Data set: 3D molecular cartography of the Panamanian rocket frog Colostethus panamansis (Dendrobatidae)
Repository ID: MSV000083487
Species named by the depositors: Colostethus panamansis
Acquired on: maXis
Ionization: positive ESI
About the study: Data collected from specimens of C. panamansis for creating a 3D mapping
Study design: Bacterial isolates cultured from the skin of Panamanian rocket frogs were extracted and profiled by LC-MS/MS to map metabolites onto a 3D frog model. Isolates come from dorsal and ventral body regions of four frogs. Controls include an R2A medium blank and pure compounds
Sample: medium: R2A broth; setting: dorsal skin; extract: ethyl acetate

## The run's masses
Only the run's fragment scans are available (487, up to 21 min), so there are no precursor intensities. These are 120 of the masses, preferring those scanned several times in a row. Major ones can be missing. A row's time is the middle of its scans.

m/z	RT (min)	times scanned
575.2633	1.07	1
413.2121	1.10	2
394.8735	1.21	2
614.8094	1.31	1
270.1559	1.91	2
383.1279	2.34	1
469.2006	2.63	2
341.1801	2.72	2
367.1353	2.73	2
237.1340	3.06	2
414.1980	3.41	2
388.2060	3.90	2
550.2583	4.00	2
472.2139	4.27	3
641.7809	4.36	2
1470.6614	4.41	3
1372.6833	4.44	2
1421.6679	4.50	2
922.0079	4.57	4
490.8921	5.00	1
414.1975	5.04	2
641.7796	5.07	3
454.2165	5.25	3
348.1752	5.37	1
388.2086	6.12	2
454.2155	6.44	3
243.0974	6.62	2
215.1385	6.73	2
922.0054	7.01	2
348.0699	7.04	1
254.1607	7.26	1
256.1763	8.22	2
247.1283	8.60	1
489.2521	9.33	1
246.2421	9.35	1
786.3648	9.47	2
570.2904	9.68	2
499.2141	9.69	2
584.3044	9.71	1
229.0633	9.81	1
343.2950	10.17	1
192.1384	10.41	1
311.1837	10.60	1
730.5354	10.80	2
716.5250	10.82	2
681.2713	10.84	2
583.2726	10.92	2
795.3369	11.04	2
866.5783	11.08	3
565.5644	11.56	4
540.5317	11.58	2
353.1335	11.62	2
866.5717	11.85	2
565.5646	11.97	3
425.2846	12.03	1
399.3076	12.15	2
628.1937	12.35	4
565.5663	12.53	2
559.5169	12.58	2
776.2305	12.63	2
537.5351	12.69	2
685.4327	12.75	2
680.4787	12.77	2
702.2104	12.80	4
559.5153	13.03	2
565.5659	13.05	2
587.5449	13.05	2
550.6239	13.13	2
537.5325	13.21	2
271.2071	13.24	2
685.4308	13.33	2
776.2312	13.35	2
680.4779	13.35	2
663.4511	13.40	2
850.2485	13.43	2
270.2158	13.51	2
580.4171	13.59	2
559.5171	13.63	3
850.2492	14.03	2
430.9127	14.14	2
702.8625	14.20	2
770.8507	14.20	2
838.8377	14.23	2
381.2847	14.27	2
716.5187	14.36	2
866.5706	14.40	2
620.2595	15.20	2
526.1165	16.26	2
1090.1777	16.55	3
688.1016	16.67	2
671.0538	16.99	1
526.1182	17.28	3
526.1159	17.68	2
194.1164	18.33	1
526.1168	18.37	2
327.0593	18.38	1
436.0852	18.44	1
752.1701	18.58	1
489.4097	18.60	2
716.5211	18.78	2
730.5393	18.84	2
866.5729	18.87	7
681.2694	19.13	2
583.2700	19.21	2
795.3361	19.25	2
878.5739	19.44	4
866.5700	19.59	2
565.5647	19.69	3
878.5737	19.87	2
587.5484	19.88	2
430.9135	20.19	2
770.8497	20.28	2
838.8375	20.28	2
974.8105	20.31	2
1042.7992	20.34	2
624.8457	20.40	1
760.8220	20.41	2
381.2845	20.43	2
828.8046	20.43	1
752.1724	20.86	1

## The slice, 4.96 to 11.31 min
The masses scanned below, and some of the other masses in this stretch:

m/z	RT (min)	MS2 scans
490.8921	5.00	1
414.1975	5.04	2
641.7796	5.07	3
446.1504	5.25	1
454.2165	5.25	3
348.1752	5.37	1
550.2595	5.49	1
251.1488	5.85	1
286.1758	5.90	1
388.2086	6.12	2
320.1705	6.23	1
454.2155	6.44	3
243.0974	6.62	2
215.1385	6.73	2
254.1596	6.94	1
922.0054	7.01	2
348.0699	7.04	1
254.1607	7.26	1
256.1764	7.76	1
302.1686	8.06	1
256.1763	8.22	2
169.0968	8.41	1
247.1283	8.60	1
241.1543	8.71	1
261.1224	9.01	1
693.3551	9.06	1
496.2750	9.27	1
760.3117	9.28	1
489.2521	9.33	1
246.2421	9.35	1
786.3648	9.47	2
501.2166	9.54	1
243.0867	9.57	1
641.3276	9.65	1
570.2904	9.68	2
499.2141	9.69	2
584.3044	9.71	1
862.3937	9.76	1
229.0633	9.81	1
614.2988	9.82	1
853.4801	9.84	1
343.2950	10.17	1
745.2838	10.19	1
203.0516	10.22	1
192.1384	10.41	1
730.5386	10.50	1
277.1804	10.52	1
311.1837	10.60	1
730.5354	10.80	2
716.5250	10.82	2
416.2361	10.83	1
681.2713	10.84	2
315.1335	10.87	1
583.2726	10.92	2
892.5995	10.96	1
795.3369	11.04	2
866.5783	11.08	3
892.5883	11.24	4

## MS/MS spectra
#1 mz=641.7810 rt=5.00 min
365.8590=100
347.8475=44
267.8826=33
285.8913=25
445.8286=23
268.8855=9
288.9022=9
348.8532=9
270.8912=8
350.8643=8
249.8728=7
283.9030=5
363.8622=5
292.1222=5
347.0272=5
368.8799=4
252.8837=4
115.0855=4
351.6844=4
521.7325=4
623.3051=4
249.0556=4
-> Likely inorganic or metal-containing ion. Estimated probability 0.80.

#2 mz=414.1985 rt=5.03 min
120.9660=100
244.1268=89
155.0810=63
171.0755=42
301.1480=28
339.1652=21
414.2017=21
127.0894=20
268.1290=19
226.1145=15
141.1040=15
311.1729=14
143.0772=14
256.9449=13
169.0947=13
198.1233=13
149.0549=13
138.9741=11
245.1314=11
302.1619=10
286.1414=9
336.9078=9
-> Mass differences fit C2H5NO2 to 339.1652. By mass alone: 141.1040 C7H13N2O+.

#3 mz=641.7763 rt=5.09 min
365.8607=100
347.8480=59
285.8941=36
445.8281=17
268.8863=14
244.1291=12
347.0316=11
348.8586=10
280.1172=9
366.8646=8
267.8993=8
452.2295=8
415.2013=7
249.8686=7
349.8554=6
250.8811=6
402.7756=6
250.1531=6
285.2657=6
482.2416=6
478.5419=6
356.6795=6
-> Likely inorganic or metal-containing ion. A better scan would help confirm this. Estimated probability 0.78.

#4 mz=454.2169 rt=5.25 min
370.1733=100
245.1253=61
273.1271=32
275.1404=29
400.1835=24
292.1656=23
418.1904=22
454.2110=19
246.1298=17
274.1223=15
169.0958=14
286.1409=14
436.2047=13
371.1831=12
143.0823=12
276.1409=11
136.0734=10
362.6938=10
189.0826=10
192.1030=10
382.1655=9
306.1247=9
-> Tentative formulas, best first: C25H32N3O3S+ 0.36. Mass differences fit H2O to 436.2047, 3 H2O to 400.1835, C6H10O5 to 292.1656.

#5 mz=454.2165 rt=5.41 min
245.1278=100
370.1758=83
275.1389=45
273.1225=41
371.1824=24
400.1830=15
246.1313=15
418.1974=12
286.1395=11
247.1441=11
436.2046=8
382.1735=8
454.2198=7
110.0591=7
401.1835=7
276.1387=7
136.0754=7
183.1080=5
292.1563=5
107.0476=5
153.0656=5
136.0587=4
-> Tentative formulas, best first: C25H32N3O3S+ 0.35; C21H32N3O8+ 0.09. Mass differences fit 2 H2O to 418.1974, 3 H2O to 400.1830.

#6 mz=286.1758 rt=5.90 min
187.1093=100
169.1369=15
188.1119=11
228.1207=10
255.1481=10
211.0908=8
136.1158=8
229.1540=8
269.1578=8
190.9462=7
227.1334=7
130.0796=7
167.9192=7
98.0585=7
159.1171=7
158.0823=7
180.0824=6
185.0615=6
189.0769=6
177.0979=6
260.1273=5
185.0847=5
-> Tentative formulas, best first: C13H24N3O4+ 0.11.

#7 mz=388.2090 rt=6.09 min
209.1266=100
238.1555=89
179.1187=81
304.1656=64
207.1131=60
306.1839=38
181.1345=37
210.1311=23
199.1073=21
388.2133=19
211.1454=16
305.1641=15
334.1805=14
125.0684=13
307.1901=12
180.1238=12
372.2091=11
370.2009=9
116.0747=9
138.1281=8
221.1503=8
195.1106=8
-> Tentative formulas, best first: C17H30N3O7+ 0.53. The first would be C17H29N3O7 as [M+H]+. Under C17H30N3O7+: peaks explained: 370.2009 C17H28N3O6+, 306.1839 C16H24N3O3+, 304.1656 C16H22N3O3+, 238.1555 C12H20N3O2+, 221.1503 C9H21N2O4+, 211.1454 C11H19N2O2+, 209.1266 C11H17N2O2+, 207.1131 C11H15N2O2+, 199.1073 C9H15N2O3+, 181.1345 C10H17N2O+, 179.1187 C10H15N2O+, 138.1281 C9H16N+.

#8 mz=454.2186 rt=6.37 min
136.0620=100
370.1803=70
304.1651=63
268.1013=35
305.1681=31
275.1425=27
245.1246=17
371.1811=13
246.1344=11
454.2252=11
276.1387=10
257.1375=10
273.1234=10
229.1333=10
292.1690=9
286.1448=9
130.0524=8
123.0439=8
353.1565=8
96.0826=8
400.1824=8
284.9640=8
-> Tentative formulas, best first: C21H32N3O8+ 0.10. By mass alone: 96.0826 C6H10N+.

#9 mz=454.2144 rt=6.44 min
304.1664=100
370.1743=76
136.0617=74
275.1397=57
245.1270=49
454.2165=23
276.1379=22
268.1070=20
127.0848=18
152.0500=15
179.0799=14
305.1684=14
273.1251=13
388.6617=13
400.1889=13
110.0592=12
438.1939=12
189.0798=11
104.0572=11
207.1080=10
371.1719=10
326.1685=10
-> Tentative formulas, best first: C25H32N3O3S+ 0.09.

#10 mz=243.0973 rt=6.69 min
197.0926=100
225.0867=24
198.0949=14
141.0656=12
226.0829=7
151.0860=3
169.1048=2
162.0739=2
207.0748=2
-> C10H15N2O5+; most likely C10H14N2O5 as [M+H]+. No structure assigned. Estimated probability 0.95.
Ranked candidates for C10H14N2O5 [M+H]+: 0.13 O=C(O)CCC1NC(=O)C2CC(O)CN2C1=O (in silico) | 0.03 O=C(O)C(O)CC1NC(=O)C2CCCN2C1=O (in silico) | 0.84 none of these
Fragment ions: m/z 141.0656 C6H9N2O2+ | m/z 197.0926 C9H13N2O3+ (loss of CH2O2) | m/z 225.0867 C10H13N2O4+ (loss of H2O)

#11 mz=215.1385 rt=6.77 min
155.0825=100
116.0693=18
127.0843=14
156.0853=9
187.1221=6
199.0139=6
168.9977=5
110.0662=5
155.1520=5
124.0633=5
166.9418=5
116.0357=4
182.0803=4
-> Tentative formulas, best first: C10H19N2O3+ 0.24. By mass alone: 116.0693 C5H10NO2+.

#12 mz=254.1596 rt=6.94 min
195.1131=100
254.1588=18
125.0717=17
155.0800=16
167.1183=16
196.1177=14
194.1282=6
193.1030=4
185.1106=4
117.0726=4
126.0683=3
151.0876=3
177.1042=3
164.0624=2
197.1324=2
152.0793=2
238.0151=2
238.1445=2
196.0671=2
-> [M+H]+ of C11H19N5O2; a weak lead is Verpacamide A, NC(N)=NCCCC1NC(=O)C2CCCN2C1=O or something close to it. Estimated probability 0.51. Class: Carboxylic acids and derivatives.
Ranked candidates for C11H19N5O2 [M+H]+: 0.44 Verpacamide A, NC(N)=NCCCC1NC(=O)C2CCCN2C1=O | 0.56 none of these
Fragment ions: m/z 125.0717 C6H9N2O+ | m/z 167.1183 C9H15N2O+ (loss of C2H5N3O) | m/z 194.1282 C10H16N3O+ (loss of CH4N2O) | m/z 195.1131 C10H15N2O2+ (loss of CH5N3) | m/z 254.1588 C11H20N5O2+ (precursor)

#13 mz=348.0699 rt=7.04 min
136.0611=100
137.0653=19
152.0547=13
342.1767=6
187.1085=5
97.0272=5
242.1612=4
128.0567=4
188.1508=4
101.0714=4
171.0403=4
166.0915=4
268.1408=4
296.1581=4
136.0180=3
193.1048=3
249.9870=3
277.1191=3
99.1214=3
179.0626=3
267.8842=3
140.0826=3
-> adenosine 5'-monophosphate, Nc1ncnc2c1ncn2C1OC(COP(=O)(O)O)C(O)C1O or a close isomer (C10H14N5O7P, [M+H]+). Estimated probability 0.93.
Ranked candidates for C10H14N5O7P [M+H]+: 0.44 adenosine 5'-monophosphate, Nc1ncnc2c1ncn2C1OC(COP(=O)(O)O)C(O)C1O | 0.11 3'-AMP, Nc1ncnc2c1ncn2C1OC(CO)C(OP(=O)(O)O)C1O | 0.08 2'-Adenylic acid, Nc1ncnc2c1ncn2C1OC(CO)C(O)C1OP(=O)(O)O | 0.06 9-(5-O-phosphono-ribofuranosyl)-9H-purin-2-amine, Nc1ncc2ncn(C3OC(COP(=O)(O)O)C(O)C3O)c2n1 | 0.05 7-(5-O-phosphono-ribofuranosyl)-7H-purin-2-amine, N=c1nc2ncn(C3OC(COP(=O)(O)O)C(O)C3O)c2c[nH]1 | 0.26 none of these
Fragment ions: m/z 187.1085 C8H15N2O3+

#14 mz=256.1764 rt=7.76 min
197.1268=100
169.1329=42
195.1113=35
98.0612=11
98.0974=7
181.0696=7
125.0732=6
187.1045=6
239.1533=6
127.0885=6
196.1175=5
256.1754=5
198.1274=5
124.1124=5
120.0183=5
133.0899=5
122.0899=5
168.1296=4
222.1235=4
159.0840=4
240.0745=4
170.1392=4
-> C11H22N5O2+; most likely C11H21N5O2 as [M+H]+. No structure assigned. Estimated probability 0.94. Class: Carboxylic acids and derivatives.
Ranked candidates for C11H21N5O2 [M+H]+: 0.17 CC(C)C1NC(=O)C(CCCNC(=N)N)NC1=O (in silico) | 0.83 none of these
Fragment ions: m/z 98.0612 C5H8NO+ | m/z 98.0974 C6H12N+ | m/z 124.1124 C8H14N+ | m/z 127.0885 C6H11N2O+ | m/z 169.1329 C9H17N2O+ (loss of C2H5N3O) | m/z 256.1754 C11H22N5O2+ (precursor)

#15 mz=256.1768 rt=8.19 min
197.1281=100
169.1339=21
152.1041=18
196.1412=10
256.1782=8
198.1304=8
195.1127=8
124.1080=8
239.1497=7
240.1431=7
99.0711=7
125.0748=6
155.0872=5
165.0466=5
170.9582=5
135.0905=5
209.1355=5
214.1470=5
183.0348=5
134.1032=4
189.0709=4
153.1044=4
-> C11H22N5O2+; most likely C11H21N5O2 as [M+H]+. No structure assigned. Estimated probability 0.90.
Ranked candidates for C11H21N5O2 [M+H]+: 0.17 CC(C)C1NC(=O)C(CCCNC(=N)N)NC1=O (in silico) | 0.83 none of these
Fragment ions: m/z 135.0905 C8H11N2+ | m/z 169.1339 C9H17N2O+ (loss of C2H5N3O) | m/z 195.1127 C10H15N2O2+ (loss of CH7N3) | m/z 197.1281 C10H17N2O2+ (loss of CH5N3) | m/z 239.1497 C11H19N4O2+ (loss of NH3) | m/z 240.1431 C10H18N5O2+ (loss of CH4) | m/z 256.1782 C11H22N5O2+ (precursor)

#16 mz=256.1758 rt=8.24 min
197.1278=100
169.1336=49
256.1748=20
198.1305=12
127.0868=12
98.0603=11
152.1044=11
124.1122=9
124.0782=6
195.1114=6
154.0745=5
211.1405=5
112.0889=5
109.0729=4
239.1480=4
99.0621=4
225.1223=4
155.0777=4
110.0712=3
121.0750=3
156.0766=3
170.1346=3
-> C11H22N5O2+; most likely C11H21N5O2 as [M+H]+. No structure assigned. Estimated probability 0.94. Class: Carboxylic acids and derivatives.
Ranked candidates for C11H21N5O2 [M+H]+: 0.17 CC(C)C1NC(=O)C(CCCNC(=N)N)NC1=O (in silico) | 0.83 none of these
Fragment ions: m/z 98.0603 C5H8NO+ | m/z 124.1122 C8H14N+ | m/z 127.0868 C6H11N2O+ | m/z 169.1336 C9H17N2O+ (loss of C2H5N3O) | m/z 197.1278 C10H17N2O2+ (loss of CH5N3) | m/z 239.1480 C11H19N4O2+ (loss of NH3) | m/z 256.1748 C11H22N5O2+ (precursor)

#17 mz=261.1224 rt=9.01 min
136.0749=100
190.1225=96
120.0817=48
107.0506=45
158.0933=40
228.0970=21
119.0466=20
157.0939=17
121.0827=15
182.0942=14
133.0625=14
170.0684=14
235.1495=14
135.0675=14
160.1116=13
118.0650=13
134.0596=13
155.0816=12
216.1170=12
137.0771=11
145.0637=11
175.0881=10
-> C14H17N2O3+; most likely C14H16N2O3 as [M+H]+. No structure assigned. Estimated probability 0.86.
Fragment ions: m/z 107.0506 C7H7O+ | m/z 118.0650 C8H8N+ | m/z 119.0466 C3H7N2O3+ | m/z 120.0817 C8H10N+ | m/z 133.0625 C4H9N2O3+ | m/z 134.0596 C8H8NO+ | m/z 136.0749 C8H10NO+ | m/z 145.0637 C10H9O+ | m/z 155.0816 C7H11N2O2+ | m/z 160.1116 C11H14N+ | m/z 175.0881 C10H11N2O+ (loss of C4H6O2) | m/z 190.1225 C12H16NO+ (loss of C2HNO2)

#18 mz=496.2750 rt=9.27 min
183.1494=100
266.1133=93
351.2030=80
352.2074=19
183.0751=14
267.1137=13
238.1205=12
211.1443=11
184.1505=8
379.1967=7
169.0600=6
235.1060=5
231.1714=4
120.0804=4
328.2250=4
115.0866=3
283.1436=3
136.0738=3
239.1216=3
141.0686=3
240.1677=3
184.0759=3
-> C23H38N5O7+; most likely C23H37N5O7 as [M+H]+. No structure assigned. Estimated probability 0.99. Class: Polypeptides.
Ranked candidates for C23H37N5O7 [M+H]+: 0.15 CCC(C)C(NC(=O)C1CCCN1C(=O)CNC(=O)C1CCC(=O)N1)C(=O)NC(C(=O)O)C(C)C (in silico) | 0.04 CC(C)CC(NC(=O)C1CCCN1C(=O)CNC(=O)C1CCC(=O)N1)C(=O)NC(C(=O)O)C(C)C (in silico) | 0.81 none of these
Fragment ions: m/z 169.0600 C7H9N2O3+ | m/z 183.1494 C10H19N2O+ | m/z 211.1443 C11H19N2O2+ | m/z 266.1133 C12H16N3O4+ | m/z 379.1967 C18H27N4O5+

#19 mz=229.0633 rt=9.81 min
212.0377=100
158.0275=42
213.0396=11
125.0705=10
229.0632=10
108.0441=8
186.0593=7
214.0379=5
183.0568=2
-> C9H13N2O3S+; most likely C9H12N2O3S as [M+H]+. No structure assigned. Estimated probability 0.92.
Fragment ions: m/z 108.0441 C6H6NO+ | m/z 125.0705 C6H9N2O+ | m/z 158.0275 C6H8NO2S+ (loss of C3H5NO) | m/z 186.0593 C8H12NO2S+ (loss of HNCO) | m/z 212.0377 C9H10NO3S+ (loss of NH3) | m/z 229.0632 C9H13N2O3S+ (precursor)

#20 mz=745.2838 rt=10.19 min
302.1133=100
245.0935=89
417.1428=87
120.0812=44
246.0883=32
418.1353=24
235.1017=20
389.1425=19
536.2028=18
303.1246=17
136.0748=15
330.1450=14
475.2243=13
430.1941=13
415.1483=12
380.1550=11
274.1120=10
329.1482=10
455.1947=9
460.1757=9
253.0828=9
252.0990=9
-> Best ion formula, uncertain: C37H41N6O11+. Estimated probability 0.63.
Fragment ions: m/z 120.0812 C8H10N+ | m/z 136.0748 C8H10NO+ | m/z 235.1017 C7H15N4O5+ | m/z 246.0883 C12H12N3O3+ | m/z 302.1133 C15H16N3O4+

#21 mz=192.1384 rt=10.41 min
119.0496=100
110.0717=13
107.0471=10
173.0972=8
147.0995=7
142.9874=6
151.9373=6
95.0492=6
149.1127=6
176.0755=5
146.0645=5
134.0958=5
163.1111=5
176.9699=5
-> Composition C12H18NO+; not identified further. Estimated probability 0.95. Class: Benzene and substituted derivatives.
Fragment ions: m/z 95.0492 C6H7O+ (loss of C6H11N) | m/z 119.0496 C8H7O+ (loss of C4H11N) | m/z 134.0958 C9H12N+ (loss of C3H6O) | m/z 163.1111 C11H15O+ (loss of CH3N)

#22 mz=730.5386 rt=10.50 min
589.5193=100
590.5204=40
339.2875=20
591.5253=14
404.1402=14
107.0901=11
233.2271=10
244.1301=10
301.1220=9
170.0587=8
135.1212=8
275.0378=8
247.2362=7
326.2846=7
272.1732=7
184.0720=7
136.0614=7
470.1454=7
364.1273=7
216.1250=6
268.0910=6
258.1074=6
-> Composition C40H77NO8P+; not identified further. Estimated probability 0.90. Class: Glycerophospholipids.
Fragment ions: m/z 136.0614 C4H10NO4+ | m/z 184.0720 C5H15NO4P+ | m/z 216.1250 C10H18NO4+ | m/z 233.2271 C17H29+ | m/z 244.1301 C8H23NO5P+ | m/z 258.1074 C8H21NO6P+ | m/z 326.2846 C23H36N+ | m/z 339.2875 C21H39O3+ | m/z 589.5193 C38H69O4+

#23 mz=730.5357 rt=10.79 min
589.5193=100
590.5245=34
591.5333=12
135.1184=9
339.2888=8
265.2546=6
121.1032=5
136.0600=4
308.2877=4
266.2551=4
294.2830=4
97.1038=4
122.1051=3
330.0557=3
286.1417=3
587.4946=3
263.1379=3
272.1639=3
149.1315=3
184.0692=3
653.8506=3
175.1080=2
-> Lipid: PE 35:2 (C40H76NO8P, [M+H]+). Sum composition; the individual chains are not resolved.
Fragment ions: m/z 135.1184 C10H15+ | m/z 265.2546 C18H33O+ | m/z 339.2888 C21H39O3+ | m/z 589.5193 C38H69O4+

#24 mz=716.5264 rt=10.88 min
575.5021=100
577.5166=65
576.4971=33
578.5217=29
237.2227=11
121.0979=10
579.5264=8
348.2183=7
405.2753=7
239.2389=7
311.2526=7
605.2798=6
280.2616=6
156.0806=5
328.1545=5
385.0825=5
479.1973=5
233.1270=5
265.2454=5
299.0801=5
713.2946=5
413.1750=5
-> Lipid: PE 34:2 (C39H74NO8P, [M+H]+).
Fragment ions: m/z 156.0806 C11H10N+ | m/z 237.2227 C16H29O+ | m/z 239.2389 C16H31O+ | m/z 280.2616 C18H34NO+ | m/z 348.2183 C20H30NO4+ | m/z 405.2753 C21H42O5P+ | m/z 575.5021 C37H67O4+

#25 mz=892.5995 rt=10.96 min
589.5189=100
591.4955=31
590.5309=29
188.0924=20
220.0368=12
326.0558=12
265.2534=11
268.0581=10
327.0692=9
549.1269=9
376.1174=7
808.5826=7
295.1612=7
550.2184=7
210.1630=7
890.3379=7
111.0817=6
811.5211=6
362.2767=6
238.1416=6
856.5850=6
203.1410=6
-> Best ion formula, uncertain: C46H87NO13P+. A better scan would help confirm this. Estimated probability 0.68.
Fragment ions: m/z 111.0817 C7H11O+ | m/z 188.0924 C8H14NO4+ | m/z 203.1410 C14H19O+ | m/z 265.2534 C18H33O+ | m/z 326.0558 C17H13NO4P+ | m/z 589.5189 C38H69O4+

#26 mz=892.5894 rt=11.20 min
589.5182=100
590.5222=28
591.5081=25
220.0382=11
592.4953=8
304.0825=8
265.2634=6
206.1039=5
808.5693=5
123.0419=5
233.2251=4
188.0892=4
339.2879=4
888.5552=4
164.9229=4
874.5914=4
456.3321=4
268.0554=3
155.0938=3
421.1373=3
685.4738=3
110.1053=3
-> A weak lead: PI 37:3, C46H83O13P, [M+NH4]+. A better scan would help confirm this. Estimated probability 0.60.
Fragment ions: m/z 206.1039 C8H16NO5+ | m/z 233.2251 C17H29+ | m/z 339.2879 C21H39O3+ | m/z 589.5182 C38H69O4+ | m/z 591.5081 C34H72O5P+ | m/z 592.4953 C36H66NO5+

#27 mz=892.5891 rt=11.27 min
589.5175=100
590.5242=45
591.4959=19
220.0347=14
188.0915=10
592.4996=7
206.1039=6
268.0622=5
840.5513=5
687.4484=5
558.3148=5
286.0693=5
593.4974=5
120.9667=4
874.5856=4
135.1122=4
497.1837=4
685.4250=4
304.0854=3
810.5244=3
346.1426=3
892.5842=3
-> Best ion formula, uncertain: C46H87NO13P+. Estimated probability 0.58.
Fragment ions: m/z 120.9667 C2H2O4P+ | m/z 188.0915 C8H14NO4+ | m/z 206.1039 C8H16NO5+ | m/z 268.0622 C15H10NO4+ | m/z 590.5242 C34H73NO4P+ | m/z 687.4484 C33H68O12P+ | m/z 874.5856 C46H85NO12P+ (loss of H2O) | m/z 892.5842 C46H87NO13P+ (precursor)

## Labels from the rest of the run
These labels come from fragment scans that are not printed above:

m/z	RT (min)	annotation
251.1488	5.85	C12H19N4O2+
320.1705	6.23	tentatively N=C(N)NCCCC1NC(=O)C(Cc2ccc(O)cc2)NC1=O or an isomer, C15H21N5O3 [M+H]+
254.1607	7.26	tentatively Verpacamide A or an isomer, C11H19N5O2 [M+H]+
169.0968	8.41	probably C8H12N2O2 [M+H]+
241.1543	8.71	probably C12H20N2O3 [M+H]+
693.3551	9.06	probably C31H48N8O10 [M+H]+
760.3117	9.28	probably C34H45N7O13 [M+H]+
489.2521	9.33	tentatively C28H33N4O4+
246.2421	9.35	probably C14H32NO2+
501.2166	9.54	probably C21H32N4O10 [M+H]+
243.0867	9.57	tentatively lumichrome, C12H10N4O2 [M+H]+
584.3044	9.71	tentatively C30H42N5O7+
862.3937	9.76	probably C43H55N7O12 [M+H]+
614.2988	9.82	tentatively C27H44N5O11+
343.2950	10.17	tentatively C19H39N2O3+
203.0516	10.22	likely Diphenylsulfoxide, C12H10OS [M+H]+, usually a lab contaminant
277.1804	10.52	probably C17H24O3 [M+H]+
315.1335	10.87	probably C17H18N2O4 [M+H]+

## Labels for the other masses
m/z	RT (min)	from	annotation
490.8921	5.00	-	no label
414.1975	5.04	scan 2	no label
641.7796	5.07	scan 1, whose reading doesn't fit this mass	no label
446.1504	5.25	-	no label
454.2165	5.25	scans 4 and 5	no label
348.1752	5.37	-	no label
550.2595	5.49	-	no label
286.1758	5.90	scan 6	no label
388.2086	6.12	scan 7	no label
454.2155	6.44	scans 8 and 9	no label
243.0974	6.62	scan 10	probably C10H14N2O5 [M+H]+
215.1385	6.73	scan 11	no label
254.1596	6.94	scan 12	tentatively Verpacamide A or an isomer, C11H19N5O2 [M+H]+
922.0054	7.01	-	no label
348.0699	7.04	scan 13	adenosine 5'-monophosphate or an isomer, C10H14N5O7P [M+H]+
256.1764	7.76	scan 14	probably C11H21N5O2 [M+H]+
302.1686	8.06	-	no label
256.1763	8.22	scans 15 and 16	probably C11H21N5O2 [M+H]+
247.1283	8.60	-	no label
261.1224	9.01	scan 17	probably C14H16N2O3 [M+H]+
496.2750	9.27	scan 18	probably C23H37N5O7 [M+H]+
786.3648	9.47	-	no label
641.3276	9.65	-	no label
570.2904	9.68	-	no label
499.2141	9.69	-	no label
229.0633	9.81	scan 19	probably C9H12N2O3S [M+H]+
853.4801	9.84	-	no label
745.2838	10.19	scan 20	tentatively C37H41N6O11+
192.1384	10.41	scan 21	C12H18NO+
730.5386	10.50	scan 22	C40H77NO8P+
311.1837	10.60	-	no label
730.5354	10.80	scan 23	PE 35:2, C40H76NO8P [M+H]+
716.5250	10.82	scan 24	PE 34:2, C39H74NO8P [M+H]+
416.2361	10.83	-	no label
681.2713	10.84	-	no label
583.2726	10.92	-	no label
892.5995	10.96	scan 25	tentatively C46H87NO13P+
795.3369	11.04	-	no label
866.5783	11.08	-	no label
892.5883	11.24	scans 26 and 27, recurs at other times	tentatively PI 37:3, C46H83O13P [M+NH4]+ (perhaps background, or a peak's tail)